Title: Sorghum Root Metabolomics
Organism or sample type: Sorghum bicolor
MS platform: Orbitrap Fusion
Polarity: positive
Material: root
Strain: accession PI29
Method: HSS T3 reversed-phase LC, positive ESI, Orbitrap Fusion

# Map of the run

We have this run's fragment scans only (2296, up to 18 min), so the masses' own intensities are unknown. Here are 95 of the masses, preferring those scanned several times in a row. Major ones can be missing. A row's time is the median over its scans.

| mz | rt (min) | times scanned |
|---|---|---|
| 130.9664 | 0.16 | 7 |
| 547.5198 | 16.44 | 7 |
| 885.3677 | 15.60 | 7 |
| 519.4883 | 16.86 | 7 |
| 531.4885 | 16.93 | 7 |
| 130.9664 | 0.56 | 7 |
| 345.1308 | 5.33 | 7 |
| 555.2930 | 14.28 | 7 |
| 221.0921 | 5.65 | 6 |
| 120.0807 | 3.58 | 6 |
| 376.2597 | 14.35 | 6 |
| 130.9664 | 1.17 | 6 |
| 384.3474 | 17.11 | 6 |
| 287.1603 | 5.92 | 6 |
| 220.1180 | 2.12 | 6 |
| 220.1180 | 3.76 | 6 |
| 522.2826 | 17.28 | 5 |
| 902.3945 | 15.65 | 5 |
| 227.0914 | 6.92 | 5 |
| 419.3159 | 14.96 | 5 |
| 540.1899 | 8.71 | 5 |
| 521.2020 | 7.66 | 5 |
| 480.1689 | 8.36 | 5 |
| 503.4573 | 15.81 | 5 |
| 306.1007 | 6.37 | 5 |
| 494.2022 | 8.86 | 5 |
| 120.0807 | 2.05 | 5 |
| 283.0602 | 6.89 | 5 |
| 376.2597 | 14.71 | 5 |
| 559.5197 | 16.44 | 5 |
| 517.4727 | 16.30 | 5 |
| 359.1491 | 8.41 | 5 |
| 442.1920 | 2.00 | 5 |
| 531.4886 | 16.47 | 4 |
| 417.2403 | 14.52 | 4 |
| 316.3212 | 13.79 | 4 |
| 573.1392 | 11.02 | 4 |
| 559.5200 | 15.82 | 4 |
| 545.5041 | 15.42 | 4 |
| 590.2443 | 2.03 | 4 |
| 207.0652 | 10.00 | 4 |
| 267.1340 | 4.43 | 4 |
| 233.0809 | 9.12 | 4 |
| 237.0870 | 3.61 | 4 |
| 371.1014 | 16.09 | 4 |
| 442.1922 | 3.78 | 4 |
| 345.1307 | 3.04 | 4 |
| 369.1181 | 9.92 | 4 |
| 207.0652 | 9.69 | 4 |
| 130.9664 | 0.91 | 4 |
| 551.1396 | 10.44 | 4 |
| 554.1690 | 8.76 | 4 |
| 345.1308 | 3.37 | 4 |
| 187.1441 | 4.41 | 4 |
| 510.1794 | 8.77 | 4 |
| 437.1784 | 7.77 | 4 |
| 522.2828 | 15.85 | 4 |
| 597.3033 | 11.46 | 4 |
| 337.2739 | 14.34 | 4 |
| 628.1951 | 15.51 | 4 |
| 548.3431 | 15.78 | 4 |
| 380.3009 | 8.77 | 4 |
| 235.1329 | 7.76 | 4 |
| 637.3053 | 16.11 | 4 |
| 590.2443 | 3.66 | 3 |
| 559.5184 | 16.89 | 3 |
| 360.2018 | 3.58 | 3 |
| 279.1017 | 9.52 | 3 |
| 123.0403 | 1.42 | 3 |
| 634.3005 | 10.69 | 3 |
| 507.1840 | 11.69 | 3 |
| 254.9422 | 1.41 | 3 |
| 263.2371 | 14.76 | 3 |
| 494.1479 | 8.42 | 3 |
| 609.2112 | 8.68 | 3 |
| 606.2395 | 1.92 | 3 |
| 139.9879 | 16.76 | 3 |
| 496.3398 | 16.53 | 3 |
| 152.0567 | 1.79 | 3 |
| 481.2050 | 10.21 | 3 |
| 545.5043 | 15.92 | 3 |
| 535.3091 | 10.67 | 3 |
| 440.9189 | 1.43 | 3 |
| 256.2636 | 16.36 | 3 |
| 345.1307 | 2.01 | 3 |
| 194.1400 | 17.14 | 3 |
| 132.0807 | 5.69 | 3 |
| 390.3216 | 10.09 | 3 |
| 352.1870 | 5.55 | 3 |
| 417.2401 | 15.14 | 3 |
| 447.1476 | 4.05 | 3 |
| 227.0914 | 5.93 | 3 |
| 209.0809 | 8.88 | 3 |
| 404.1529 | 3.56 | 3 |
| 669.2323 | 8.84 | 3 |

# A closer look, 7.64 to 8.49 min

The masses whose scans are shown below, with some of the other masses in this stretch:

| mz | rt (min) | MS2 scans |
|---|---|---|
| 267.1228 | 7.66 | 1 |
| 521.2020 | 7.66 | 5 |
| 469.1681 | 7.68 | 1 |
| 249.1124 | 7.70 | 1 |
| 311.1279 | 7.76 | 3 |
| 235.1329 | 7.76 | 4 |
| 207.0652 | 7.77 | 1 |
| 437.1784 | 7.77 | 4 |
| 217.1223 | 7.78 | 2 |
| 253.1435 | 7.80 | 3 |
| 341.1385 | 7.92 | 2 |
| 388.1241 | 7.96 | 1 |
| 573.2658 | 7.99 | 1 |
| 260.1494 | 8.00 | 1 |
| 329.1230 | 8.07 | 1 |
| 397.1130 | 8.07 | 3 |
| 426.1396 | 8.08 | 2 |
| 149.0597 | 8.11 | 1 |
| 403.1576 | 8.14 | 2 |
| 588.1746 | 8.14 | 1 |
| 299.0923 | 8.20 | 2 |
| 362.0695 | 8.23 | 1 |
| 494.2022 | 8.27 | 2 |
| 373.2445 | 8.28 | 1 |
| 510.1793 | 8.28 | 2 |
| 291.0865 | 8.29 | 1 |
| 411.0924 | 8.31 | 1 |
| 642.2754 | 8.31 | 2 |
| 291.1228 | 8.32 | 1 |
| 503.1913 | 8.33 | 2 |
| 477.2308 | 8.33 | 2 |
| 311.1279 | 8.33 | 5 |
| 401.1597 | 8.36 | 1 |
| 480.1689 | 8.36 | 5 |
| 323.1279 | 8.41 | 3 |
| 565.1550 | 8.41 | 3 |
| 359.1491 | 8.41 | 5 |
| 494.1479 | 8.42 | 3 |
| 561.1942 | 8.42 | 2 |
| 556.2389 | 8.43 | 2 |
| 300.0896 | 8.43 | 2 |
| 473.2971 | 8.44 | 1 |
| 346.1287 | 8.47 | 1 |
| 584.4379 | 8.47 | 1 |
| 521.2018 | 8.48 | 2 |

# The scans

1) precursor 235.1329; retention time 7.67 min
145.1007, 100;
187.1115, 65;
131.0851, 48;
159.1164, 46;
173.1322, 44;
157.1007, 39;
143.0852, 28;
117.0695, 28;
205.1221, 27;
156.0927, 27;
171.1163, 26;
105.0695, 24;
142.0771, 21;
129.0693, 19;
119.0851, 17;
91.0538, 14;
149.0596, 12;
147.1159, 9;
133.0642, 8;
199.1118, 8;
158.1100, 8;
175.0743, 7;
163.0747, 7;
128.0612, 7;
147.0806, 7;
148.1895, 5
Likely formula C14H18O3 ([M+H]+, ion C14H19O3+).
Peaks: 205.1221 = C13H17O2+ loss of CH2O; 199.1118 = C14H15O+ loss of 2 H2O; 187.1115 = C13H15O+ loss of CH4O2; 175.0743 = C11H11O2+ loss of C3H8O; 173.1322 = C13H17+ loss of CH2O3; 171.1163 = C13H15+ loss of CH2O2 + H2O; 163.0747 = C10H11O2+ loss of C4H8O; 159.1164 = C12H15+ loss of C2H4O3; 157.1007 = C12H13+ loss of C2H6O3; 156.0927 = C12H12+•; 149.0596 = C9H9O2+ loss of C5H10O; 147.1159 = C11H15+ loss of C3H4O3; 147.0806 = C10H11O+ loss of C4H8O2; 145.1007 = C11H13+ loss of C3H6O3; 143.0852 = C11H11+ loss of C3H8O3; 142.0771 = C11H10+•; 133.0642 = C9H9O+; 131.0851 = C10H11+; 129.0693 = C10H9+; 119.0851 = C9H11+; 117.0695 = C9H9+; 105.0695 = C8H9+; 91.0538 = C7H7+
Structure candidates for C14H18O3 [M+H]+, most likely first: Pterosin G, Cc1cc2c(c(C)c1CCO)C(=O)C(CO)C2 0.11; CC1=CC2CC(C)(C)C(O)C2C2=C1COC2=O 0.04; none of these 0.85

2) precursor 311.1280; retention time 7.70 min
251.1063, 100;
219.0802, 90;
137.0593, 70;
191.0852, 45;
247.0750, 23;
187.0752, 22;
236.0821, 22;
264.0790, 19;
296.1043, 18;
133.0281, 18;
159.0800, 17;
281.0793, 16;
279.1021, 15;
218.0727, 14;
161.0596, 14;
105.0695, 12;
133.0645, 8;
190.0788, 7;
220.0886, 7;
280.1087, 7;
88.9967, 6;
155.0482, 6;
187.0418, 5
Ion formula C19H19O4+; adduct and structure open.
Peaks: 281.0793 = C17H13O4+ loss of C2H6; 251.1063 = C17H15O2+ loss of C2H4O2; 247.0750 = C17H11O2+; 236.0821 = C16H12O2+•; 219.0802 = C16H11O+ loss of C3H8O3; 218.0727 = C16H10O+•; 191.0852 = C15H11+; 187.0752 = C12H11O2+; 161.0596 = C10H9O2+; 159.0800 = C11H11O+; 155.0482 = C11H7O+; 137.0593 = C8H9O2+; 133.0645 = C9H9O+; 133.0281 = C8H5O2+; 105.0695 = C8H9+

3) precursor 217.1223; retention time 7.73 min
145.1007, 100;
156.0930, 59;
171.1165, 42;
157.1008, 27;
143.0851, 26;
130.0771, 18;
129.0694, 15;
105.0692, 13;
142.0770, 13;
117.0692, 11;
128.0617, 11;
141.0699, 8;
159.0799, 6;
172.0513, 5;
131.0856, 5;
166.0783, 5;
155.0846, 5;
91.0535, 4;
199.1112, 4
Comes out with scan 1, and together they fit one molecule, C14H18O3, as [M+H]+ there and [M+H-H2O]+ here. The ion is then C14H17O2+.
Peaks: 171.1165 = C13H15+ loss of CH2O2; 159.0799 = C11H11O+ loss of C3H6O; 157.1008 = C12H13+ loss of C2H4O2; 156.0930 = C12H12+•; 155.0846 = C12H11+ loss of C2H6O2; 145.1007 = C11H13+ loss of C3H4O2; 143.0851 = C11H11+ loss of C3H6O2; 142.0770 = C11H10+•; 141.0699 = C11H9+ loss of C3H8O2; 131.0856 = C10H11+ loss of C4H6O2; 130.0771 = C10H10+•; 129.0694 = C10H9+ loss of C4H8O2; 128.0617 = C10H8+•; 117.0692 = C9H9+; 105.0692 = C8H9+

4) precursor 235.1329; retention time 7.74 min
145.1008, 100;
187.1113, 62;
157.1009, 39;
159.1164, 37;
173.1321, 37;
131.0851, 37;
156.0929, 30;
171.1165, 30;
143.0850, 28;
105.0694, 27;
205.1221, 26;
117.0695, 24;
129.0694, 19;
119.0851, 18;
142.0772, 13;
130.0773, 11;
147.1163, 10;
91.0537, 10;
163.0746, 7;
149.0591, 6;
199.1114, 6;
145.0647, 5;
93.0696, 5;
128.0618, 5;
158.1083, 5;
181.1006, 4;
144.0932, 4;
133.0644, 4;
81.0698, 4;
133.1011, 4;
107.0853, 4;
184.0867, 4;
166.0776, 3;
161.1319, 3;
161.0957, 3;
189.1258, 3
Likely formula C14H18O3 ([M+H]+, ion C14H19O3+).
Peaks: 205.1221 = C13H17O2+ loss of CH2O; 199.1114 = C14H15O+ loss of 2 H2O; 187.1113 = C13H15O+ loss of CH4O2; 181.1006 = C14H13+ loss of 3 H2O; 173.1321 = C13H17+ loss of CH2O3; 171.1165 = C13H15+ loss of CH2O2 + H2O; 163.0746 = C10H11O2+ loss of C4H8O; 159.1164 = C12H15+ loss of C2H4O3; 157.1009 = C12H13+ loss of C2H6O3; 156.0929 = C12H12+•; 149.0591 = C9H9O2+ loss of C5H10O; 147.1163 = C11H15+ loss of C3H4O3; 145.1008 = C11H13+ loss of C3H6O3; 145.0647 = C10H9O+ loss of C4H10O2; 143.0850 = C11H11+ loss of C3H8O3; 142.0772 = C11H10+•; 133.0644 = C9H9O+; 131.0851 = C10H11+; 130.0773 = C10H10+•; 129.0694 = C10H9+; 119.0851 = C9H11+; 117.0695 = C9H9+; 105.0694 = C8H9+; 93.0696 = C7H9+; 91.0537 = C7H7+
Structure candidates for C14H18O3 [M+H]+, most likely first: Pterosin G, Cc1cc2c(c(C)c1CCO)C(=O)C(CO)C2 0.11; CC1=CC2CC(C)(C)C(O)C2C2=C1COC2=O 0.04; none of these 0.85

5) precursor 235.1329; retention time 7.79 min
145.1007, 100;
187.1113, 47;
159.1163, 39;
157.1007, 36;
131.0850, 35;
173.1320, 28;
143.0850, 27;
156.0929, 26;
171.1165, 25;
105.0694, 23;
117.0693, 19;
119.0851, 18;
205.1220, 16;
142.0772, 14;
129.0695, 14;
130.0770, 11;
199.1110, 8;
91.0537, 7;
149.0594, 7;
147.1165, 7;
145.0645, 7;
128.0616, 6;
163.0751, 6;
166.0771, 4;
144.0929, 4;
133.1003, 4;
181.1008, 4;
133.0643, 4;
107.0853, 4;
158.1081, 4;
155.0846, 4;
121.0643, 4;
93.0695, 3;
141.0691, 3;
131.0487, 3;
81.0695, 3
Likely formula C14H18O3 ([M+H]+, ion C14H19O3+).
Peaks: 205.1220 = C13H17O2+ loss of CH2O; 199.1110 = C14H15O+ loss of 2 H2O; 187.1113 = C13H15O+ loss of CH4O2; 181.1008 = C14H13+ loss of 3 H2O; 173.1320 = C13H17+ loss of CH2O3; 171.1165 = C13H15+ loss of CH2O2 + H2O; 163.0751 = C10H11O2+ loss of C4H8O; 159.1163 = C12H15+ loss of C2H4O3; 157.1007 = C12H13+ loss of C2H6O3; 156.0929 = C12H12+•; 149.0594 = C9H9O2+ loss of C5H10O; 147.1165 = C11H15+ loss of C3H4O3; 145.1007 = C11H13+ loss of C3H6O3; 145.0645 = C10H9O+ loss of C4H10O2; 143.0850 = C11H11+ loss of C3H8O3; 142.0772 = C11H10+•; 133.1003 = C10H13+; 133.0643 = C9H9O+; 131.0850 = C10H11+; 130.0770 = C10H10+•; 129.0695 = C10H9+; 119.0851 = C9H11+; 117.0693 = C9H9+; 107.0853 = C8H11+; 105.0694 = C8H9+; 91.0537 = C7H7+
Structure candidates for C14H18O3 [M+H]+, most likely first: Pterosin G, Cc1cc2c(c(C)c1CCO)C(=O)C(CO)C2 0.11; CC1=CC2CC(C)(C)C(O)C2C2=C1COC2=O 0.04; none of these 0.85

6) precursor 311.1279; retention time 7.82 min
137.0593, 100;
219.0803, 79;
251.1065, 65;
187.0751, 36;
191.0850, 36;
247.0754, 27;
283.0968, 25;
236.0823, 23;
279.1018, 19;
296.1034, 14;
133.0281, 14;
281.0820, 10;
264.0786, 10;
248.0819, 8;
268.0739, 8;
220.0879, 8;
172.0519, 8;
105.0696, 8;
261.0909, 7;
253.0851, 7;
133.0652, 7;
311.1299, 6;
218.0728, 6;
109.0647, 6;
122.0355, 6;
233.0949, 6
Ion formula C19H19O4+; adduct and structure open.
Peaks: 311.1299 = precursor; 296.1034 = C18H16O4+•; 261.0909 = C18H13O2+; 253.0851 = C16H13O3+ loss of C3H6O; 251.1065 = C17H15O2+ loss of C2H4O2; 247.0754 = C17H11O2+; 236.0823 = C16H12O2+•; 233.0949 = C17H13O+ loss of C2H6O3; 219.0803 = C16H11O+ loss of C3H8O3; 191.0850 = C15H11+; 187.0751 = C12H11O2+; 137.0593 = C8H9O2+; 133.0652 = C9H9O+; 133.0281 = C8H5O2+; 109.0647 = C7H9O+; 105.0696 = C8H9+

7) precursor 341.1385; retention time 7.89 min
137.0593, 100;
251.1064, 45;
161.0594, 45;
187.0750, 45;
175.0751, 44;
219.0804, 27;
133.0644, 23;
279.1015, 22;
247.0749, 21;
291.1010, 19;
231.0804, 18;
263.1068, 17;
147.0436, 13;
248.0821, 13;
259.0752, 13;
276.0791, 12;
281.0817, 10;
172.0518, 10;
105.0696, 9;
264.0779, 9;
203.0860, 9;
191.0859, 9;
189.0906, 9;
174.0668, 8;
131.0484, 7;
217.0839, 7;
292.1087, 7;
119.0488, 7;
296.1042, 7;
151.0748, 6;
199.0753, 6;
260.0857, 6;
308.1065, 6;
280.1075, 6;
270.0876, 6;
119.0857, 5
Ion formula C20H21O5+; adduct and structure open.
Peaks: 291.1010 = C19H15O3+; 279.1015 = C18H15O3+ loss of C2H6O2; 259.0752 = C18H11O2+; 251.1064 = C17H15O2+ loss of C3H6O3; 248.0821 = C17H12O2+•; 247.0749 = C17H11O2+; 231.0804 = C17H11O+; 219.0804 = C16H11O+; 199.0753 = C13H11O2+; 189.0906 = C12H13O2+; 187.0750 = C12H11O2+; 175.0751 = C11H11O2+; 161.0594 = C10H9O2+; 151.0748 = C9H11O2+; 147.0436 = C9H7O2+; 137.0593 = C8H9O2+; 133.0644 = C9H9O+; 131.0484 = C9H7O+; 119.0857 = C9H11+; 119.0488 = C8H7O+; 105.0696 = C8H9+

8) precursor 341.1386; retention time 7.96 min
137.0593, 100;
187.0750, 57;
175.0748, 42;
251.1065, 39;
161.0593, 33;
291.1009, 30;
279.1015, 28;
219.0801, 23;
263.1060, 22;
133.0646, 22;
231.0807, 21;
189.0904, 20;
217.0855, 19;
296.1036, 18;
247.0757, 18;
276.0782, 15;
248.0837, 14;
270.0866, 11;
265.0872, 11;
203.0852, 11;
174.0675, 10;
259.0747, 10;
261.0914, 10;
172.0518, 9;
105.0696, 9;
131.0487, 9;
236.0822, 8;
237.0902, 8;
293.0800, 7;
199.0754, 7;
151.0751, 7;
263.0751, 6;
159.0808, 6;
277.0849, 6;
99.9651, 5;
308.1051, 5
Ion formula C20H21O5+; adduct and structure open.
Peaks: 296.1036 = C18H16O4+•; 293.0800 = C18H13O4+; 291.1009 = C19H15O3+; 279.1015 = C18H15O3+ loss of C2H6O2; 277.0849 = C18H13O3+; 263.1060 = C18H15O2+ loss of C2H6O3; 259.0747 = C18H11O2+; 251.1065 = C17H15O2+ loss of C3H6O3; 237.0902 = C16H13O2+; 219.0801 = C16H11O+; 217.0855 = C13H13O3+; 203.0852 = C16H11+; 199.0754 = C13H11O2+; 189.0904 = C12H13O2+; 187.0750 = C12H11O2+; 175.0748 = C11H11O2+; 174.0675 = C11H10O2+•; 161.0593 = C10H9O2+; 159.0808 = C11H11O+; 151.0751 = C9H11O2+; 137.0593 = C8H9O2+; 133.0646 = C9H9O+; 131.0487 = C9H7O+; 105.0696 = C8H9+

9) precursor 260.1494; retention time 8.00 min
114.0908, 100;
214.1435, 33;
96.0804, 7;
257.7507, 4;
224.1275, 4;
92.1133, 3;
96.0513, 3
Likely formula C12H21NO5 ([M+H]+, ion C12H22NO5+).
Peaks: 224.1275 = C12H18NO3+ loss of 2 H2O; 214.1435 = C11H20NO3+ loss of CH2O2; 114.0908 = C6H12NO+; 96.0804 = C6H10N+
Structure candidates for C12H21NO5 [M+H]+, most likely first: 6-(5-carboxypentylamino)-6-oxohexanoic acid, O=C(O)CCCCCNC(=O)CCCCC(=O)O 0.46; 6-(6-aminohexanoyloxy)-6-oxohexanoic acid, NCCCCCC(=O)OC(=O)CCCCC(=O)O 0.07; none of these 0.47

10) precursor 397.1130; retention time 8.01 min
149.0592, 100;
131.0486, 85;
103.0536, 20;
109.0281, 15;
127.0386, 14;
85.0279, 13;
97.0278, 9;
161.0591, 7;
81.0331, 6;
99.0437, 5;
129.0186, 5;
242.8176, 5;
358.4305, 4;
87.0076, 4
Ion formula C18H21O10+; adduct and structure open.
Peaks: 161.0591 = C10H9O2+; 149.0592 = C9H9O2+; 131.0486 = C9H7O+; 129.0186 = C5H5O4+; 127.0386 = C6H7O3+; 109.0281 = C6H5O2+; 103.0536 = C8H7+; 99.0437 = C5H7O2+; 97.0278 = C5H5O2+; 87.0076 = C3H3O3+; 85.0279 = C4H5O2+; 81.0331 = C5H5O+

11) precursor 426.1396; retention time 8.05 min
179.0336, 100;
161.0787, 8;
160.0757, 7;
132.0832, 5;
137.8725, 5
Best ion formula, uncertain: C19H24NO10+.
Peaks: 179.0336 = C9H7O4+; 160.0757 = C10H10NO+

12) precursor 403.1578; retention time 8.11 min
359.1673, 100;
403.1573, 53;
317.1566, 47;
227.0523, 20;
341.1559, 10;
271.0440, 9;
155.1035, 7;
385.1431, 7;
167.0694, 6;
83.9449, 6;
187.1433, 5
Likely formula C16H28O10 ([M+Na]+, ion C16H28NaO10+).
Peaks: 403.1573 = precursor; 359.1673 = C15H28NaO8+ loss of CO2; 341.1559 = C15H26NaO7+ loss of CH2O3; 317.1566 = C13H26NaO7+ loss of C3H2O3; 227.0523 = C8H12NaO6+; 167.0694 = C9H11O3+; 155.1035 = C7H16NaO2+

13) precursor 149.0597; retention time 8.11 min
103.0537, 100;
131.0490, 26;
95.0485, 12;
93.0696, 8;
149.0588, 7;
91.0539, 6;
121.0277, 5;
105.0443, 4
Ion formula C9H9O2+; adduct and structure open.
Peaks: 149.0588 = precursor; 131.0490 = C9H7O+ loss of H2O; 121.0277 = C7H5O2+ loss of C2H4; 103.0537 = C8H7+ loss of CH2O2; 95.0485 = C6H7O+ loss of C3H2O; 93.0696 = C7H9+ loss of C2O2; 91.0539 = C7H7+ loss of C2H2O2

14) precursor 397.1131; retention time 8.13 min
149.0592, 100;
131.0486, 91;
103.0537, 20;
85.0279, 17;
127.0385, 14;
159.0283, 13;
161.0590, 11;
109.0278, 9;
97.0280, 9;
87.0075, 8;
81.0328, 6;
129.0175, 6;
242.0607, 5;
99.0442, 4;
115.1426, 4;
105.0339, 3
Likely formula C18H20O10 ([M+H]+, ion C18H21O10+).
Peaks: 161.0590 = C10H9O2+; 159.0283 = C6H7O5+; 149.0592 = C9H9O2+; 131.0486 = C9H7O+; 129.0175 = C5H5O4+; 127.0385 = C6H7O3+; 109.0278 = C6H5O2+; 103.0537 = C8H7+; 99.0442 = C5H7O2+; 97.0280 = C5H5O2+; 87.0075 = C3H3O3+; 85.0279 = C4H5O2+; 81.0328 = C5H5O+
Structure candidates for C18H20O10 [M+H]+, most likely first: O=C(O)CC(=O)OCC1OC(OC(=O)C=Cc2ccccc2)C(O)C(O)C1O (in silico) 0.17; none of these 0.83

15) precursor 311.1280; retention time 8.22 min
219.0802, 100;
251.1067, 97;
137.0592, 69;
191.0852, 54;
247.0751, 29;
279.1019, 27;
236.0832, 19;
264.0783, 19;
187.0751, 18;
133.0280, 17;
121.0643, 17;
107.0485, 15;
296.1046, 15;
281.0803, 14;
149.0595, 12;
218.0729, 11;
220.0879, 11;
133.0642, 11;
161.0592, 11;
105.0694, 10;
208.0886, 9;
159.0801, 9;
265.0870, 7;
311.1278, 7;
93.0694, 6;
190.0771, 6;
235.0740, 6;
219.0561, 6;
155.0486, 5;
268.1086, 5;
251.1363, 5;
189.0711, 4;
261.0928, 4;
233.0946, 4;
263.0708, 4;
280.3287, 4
Ion formula C19H19O4+; adduct and structure open.
Peaks: 311.1278 = precursor; 281.0803 = C17H13O4+ loss of C2H6; 251.1067 = C17H15O2+ loss of C2H4O2; 247.0751 = C17H11O2+; 236.0832 = C16H12O2+•; 235.0740 = C16H11O2+ loss of C3H8O2; 220.0879 = C16H12O+•; 219.0802 = C16H11O+ loss of C3H8O3; 191.0852 = C15H11+; 187.0751 = C12H11O2+; 161.0592 = C10H9O2+; 159.0801 = C11H11O+; 155.0486 = C11H7O+; 149.0595 = C9H9O2+; 137.0592 = C8H9O2+; 133.0642 = C9H9O+; 133.0280 = C8H5O2+; 121.0643 = C8H9O+; 107.0485 = C7H7O+; 105.0694 = C8H9+; 93.0694 = C7H9+

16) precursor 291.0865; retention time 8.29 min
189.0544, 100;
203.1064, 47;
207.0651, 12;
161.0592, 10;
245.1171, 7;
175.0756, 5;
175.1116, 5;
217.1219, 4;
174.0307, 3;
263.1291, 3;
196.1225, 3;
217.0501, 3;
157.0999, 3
Ion formula C15H15O6+; adduct and structure open.
Peaks: 207.0651 = C11H11O4+ loss of C4H4O2; 203.1064 = C13H15O2+ loss of C2O4; 189.0544 = C11H9O3+; 175.1116 = C12H15O+; 175.0756 = C11H11O2+; 161.0592 = C10H9O2+

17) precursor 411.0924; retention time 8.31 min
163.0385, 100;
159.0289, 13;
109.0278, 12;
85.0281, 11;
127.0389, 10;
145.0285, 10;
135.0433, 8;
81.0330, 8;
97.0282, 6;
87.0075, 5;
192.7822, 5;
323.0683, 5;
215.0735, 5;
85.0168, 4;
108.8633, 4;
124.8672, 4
Ion formula C18H19O11+; adduct and structure open.
Peaks: 163.0385 = C9H7O3+; 159.0289 = C6H7O5+; 145.0285 = C9H5O2+; 135.0433 = C8H7O2+; 127.0389 = C6H7O3+; 109.0278 = C6H5O2+; 97.0282 = C5H5O2+; 87.0075 = C3H3O3+; 85.0281 = C4H5O2+; 81.0330 = C5H5O+

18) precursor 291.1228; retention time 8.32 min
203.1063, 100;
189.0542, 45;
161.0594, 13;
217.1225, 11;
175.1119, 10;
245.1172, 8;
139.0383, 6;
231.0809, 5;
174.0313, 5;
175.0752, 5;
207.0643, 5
Likely formula C16H18O5 ([M+H]+, ion C16H19O5+).
Peaks: 245.1172 = C15H17O3+ loss of CH2O2; 217.1225 = C14H17O2+ loss of C2H2O3; 207.0643 = C11H11O4+ loss of C5H8O; 203.1063 = C13H15O2+ loss of C3H4O3; 189.0542 = C11H9O3+; 175.1119 = C12H15O+; 175.0752 = C11H11O2+; 161.0594 = C10H9O2+; 139.0383 = C7H7O3+
Structure candidates for C16H18O5 [M+H]+, most likely first: Oidiolactone L, CC12CCCC3(C)c4cc(=O)occ4C(O)C(OC1=O)C23 0.17; CC=CC12C(=O)OC3(C)OC4(C)OC(=O)C(=CC1C)C4C32 0.06; none of these 0.77

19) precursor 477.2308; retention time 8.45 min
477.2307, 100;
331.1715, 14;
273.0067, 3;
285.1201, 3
Best ion formula, uncertain: C20H38NaO11+.
Peaks: 477.2307 = precursor; 331.1715 = C14H28NaO7+

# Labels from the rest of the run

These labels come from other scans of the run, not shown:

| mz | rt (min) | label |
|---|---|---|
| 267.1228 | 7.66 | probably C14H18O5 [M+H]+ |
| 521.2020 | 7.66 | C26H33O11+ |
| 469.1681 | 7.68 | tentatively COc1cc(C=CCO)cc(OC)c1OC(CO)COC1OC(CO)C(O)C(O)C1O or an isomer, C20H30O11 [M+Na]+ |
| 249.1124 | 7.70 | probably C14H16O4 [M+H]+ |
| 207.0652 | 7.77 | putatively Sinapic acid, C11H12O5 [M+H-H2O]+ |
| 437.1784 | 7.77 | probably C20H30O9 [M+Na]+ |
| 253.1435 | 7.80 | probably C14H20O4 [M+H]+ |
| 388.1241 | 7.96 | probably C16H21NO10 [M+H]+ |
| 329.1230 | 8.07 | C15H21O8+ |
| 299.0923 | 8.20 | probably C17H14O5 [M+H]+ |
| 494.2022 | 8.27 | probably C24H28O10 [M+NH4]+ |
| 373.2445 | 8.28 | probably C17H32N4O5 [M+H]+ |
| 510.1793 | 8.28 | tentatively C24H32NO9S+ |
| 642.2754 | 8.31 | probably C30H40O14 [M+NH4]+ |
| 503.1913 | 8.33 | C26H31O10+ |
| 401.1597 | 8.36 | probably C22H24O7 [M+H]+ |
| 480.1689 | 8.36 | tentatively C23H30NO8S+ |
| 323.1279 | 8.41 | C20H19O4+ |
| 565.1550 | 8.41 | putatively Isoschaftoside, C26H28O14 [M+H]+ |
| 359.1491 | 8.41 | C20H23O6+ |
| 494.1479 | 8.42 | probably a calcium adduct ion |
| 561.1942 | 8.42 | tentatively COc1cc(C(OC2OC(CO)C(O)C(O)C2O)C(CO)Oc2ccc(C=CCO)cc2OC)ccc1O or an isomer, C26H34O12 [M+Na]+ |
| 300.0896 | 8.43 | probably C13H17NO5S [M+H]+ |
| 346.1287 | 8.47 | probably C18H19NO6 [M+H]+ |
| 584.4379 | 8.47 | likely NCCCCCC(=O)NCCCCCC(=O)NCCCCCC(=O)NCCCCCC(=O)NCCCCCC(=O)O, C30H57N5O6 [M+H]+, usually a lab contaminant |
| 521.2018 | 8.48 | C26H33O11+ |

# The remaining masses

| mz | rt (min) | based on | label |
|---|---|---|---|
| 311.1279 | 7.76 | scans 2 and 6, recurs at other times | C19H19O4+ (perhaps background, or a peak's tail) |
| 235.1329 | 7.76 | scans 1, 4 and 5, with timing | probably [M+H-H2O]+ of the molecule that gives 253.1435 (C14H20O4) |
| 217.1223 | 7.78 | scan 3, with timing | probably [M+H-2H2O]+ of the molecule that gives 253.1435 (C14H20O4) |
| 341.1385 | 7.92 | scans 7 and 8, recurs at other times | C20H21O5+ (perhaps background, or a peak's tail) |
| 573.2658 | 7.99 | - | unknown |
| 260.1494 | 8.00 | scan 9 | probably C12H21NO5 [M+H]+ |
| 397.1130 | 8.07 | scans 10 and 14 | probably C18H20O10 [M+H]+ |
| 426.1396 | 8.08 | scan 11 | tentatively C19H24NO10+ |
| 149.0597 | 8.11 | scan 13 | C9H9O2+ |
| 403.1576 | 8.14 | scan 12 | probably C16H28O10 [M+Na]+ |
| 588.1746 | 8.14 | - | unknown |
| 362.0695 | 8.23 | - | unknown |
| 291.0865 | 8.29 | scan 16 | C15H15O6+ |
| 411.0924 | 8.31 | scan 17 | C18H19O11+ |
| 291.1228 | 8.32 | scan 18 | probably C16H18O5 [M+H]+ |
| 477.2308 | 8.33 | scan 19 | tentatively C20H38NaO11+ |
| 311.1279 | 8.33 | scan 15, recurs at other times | C19H19O4+ (perhaps background, or a peak's tail) |
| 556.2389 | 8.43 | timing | probably [M+NH4]+ of the molecule that gives 561.1942 (C26H34O12) |
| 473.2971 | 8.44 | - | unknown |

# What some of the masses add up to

- At 7.80 min, 3 masses probably come from one molecule, C14H20O4: 253.1435 [M+H]+, 235.1329 [M+H-H2O]+ and 217.1223 [M+H-2H2O]+.
- At 8.42 min, 2 masses probably come from one molecule, tentatively COc1cc(C(OC2OC(CO)C(O)C(O)C2O)C(CO)Oc2ccc(C=CCO)cc2OC)ccc1O or an isomer (C26H34O12): 561.1942 [M+Na]+ and 556.2389 [M+NH4]+.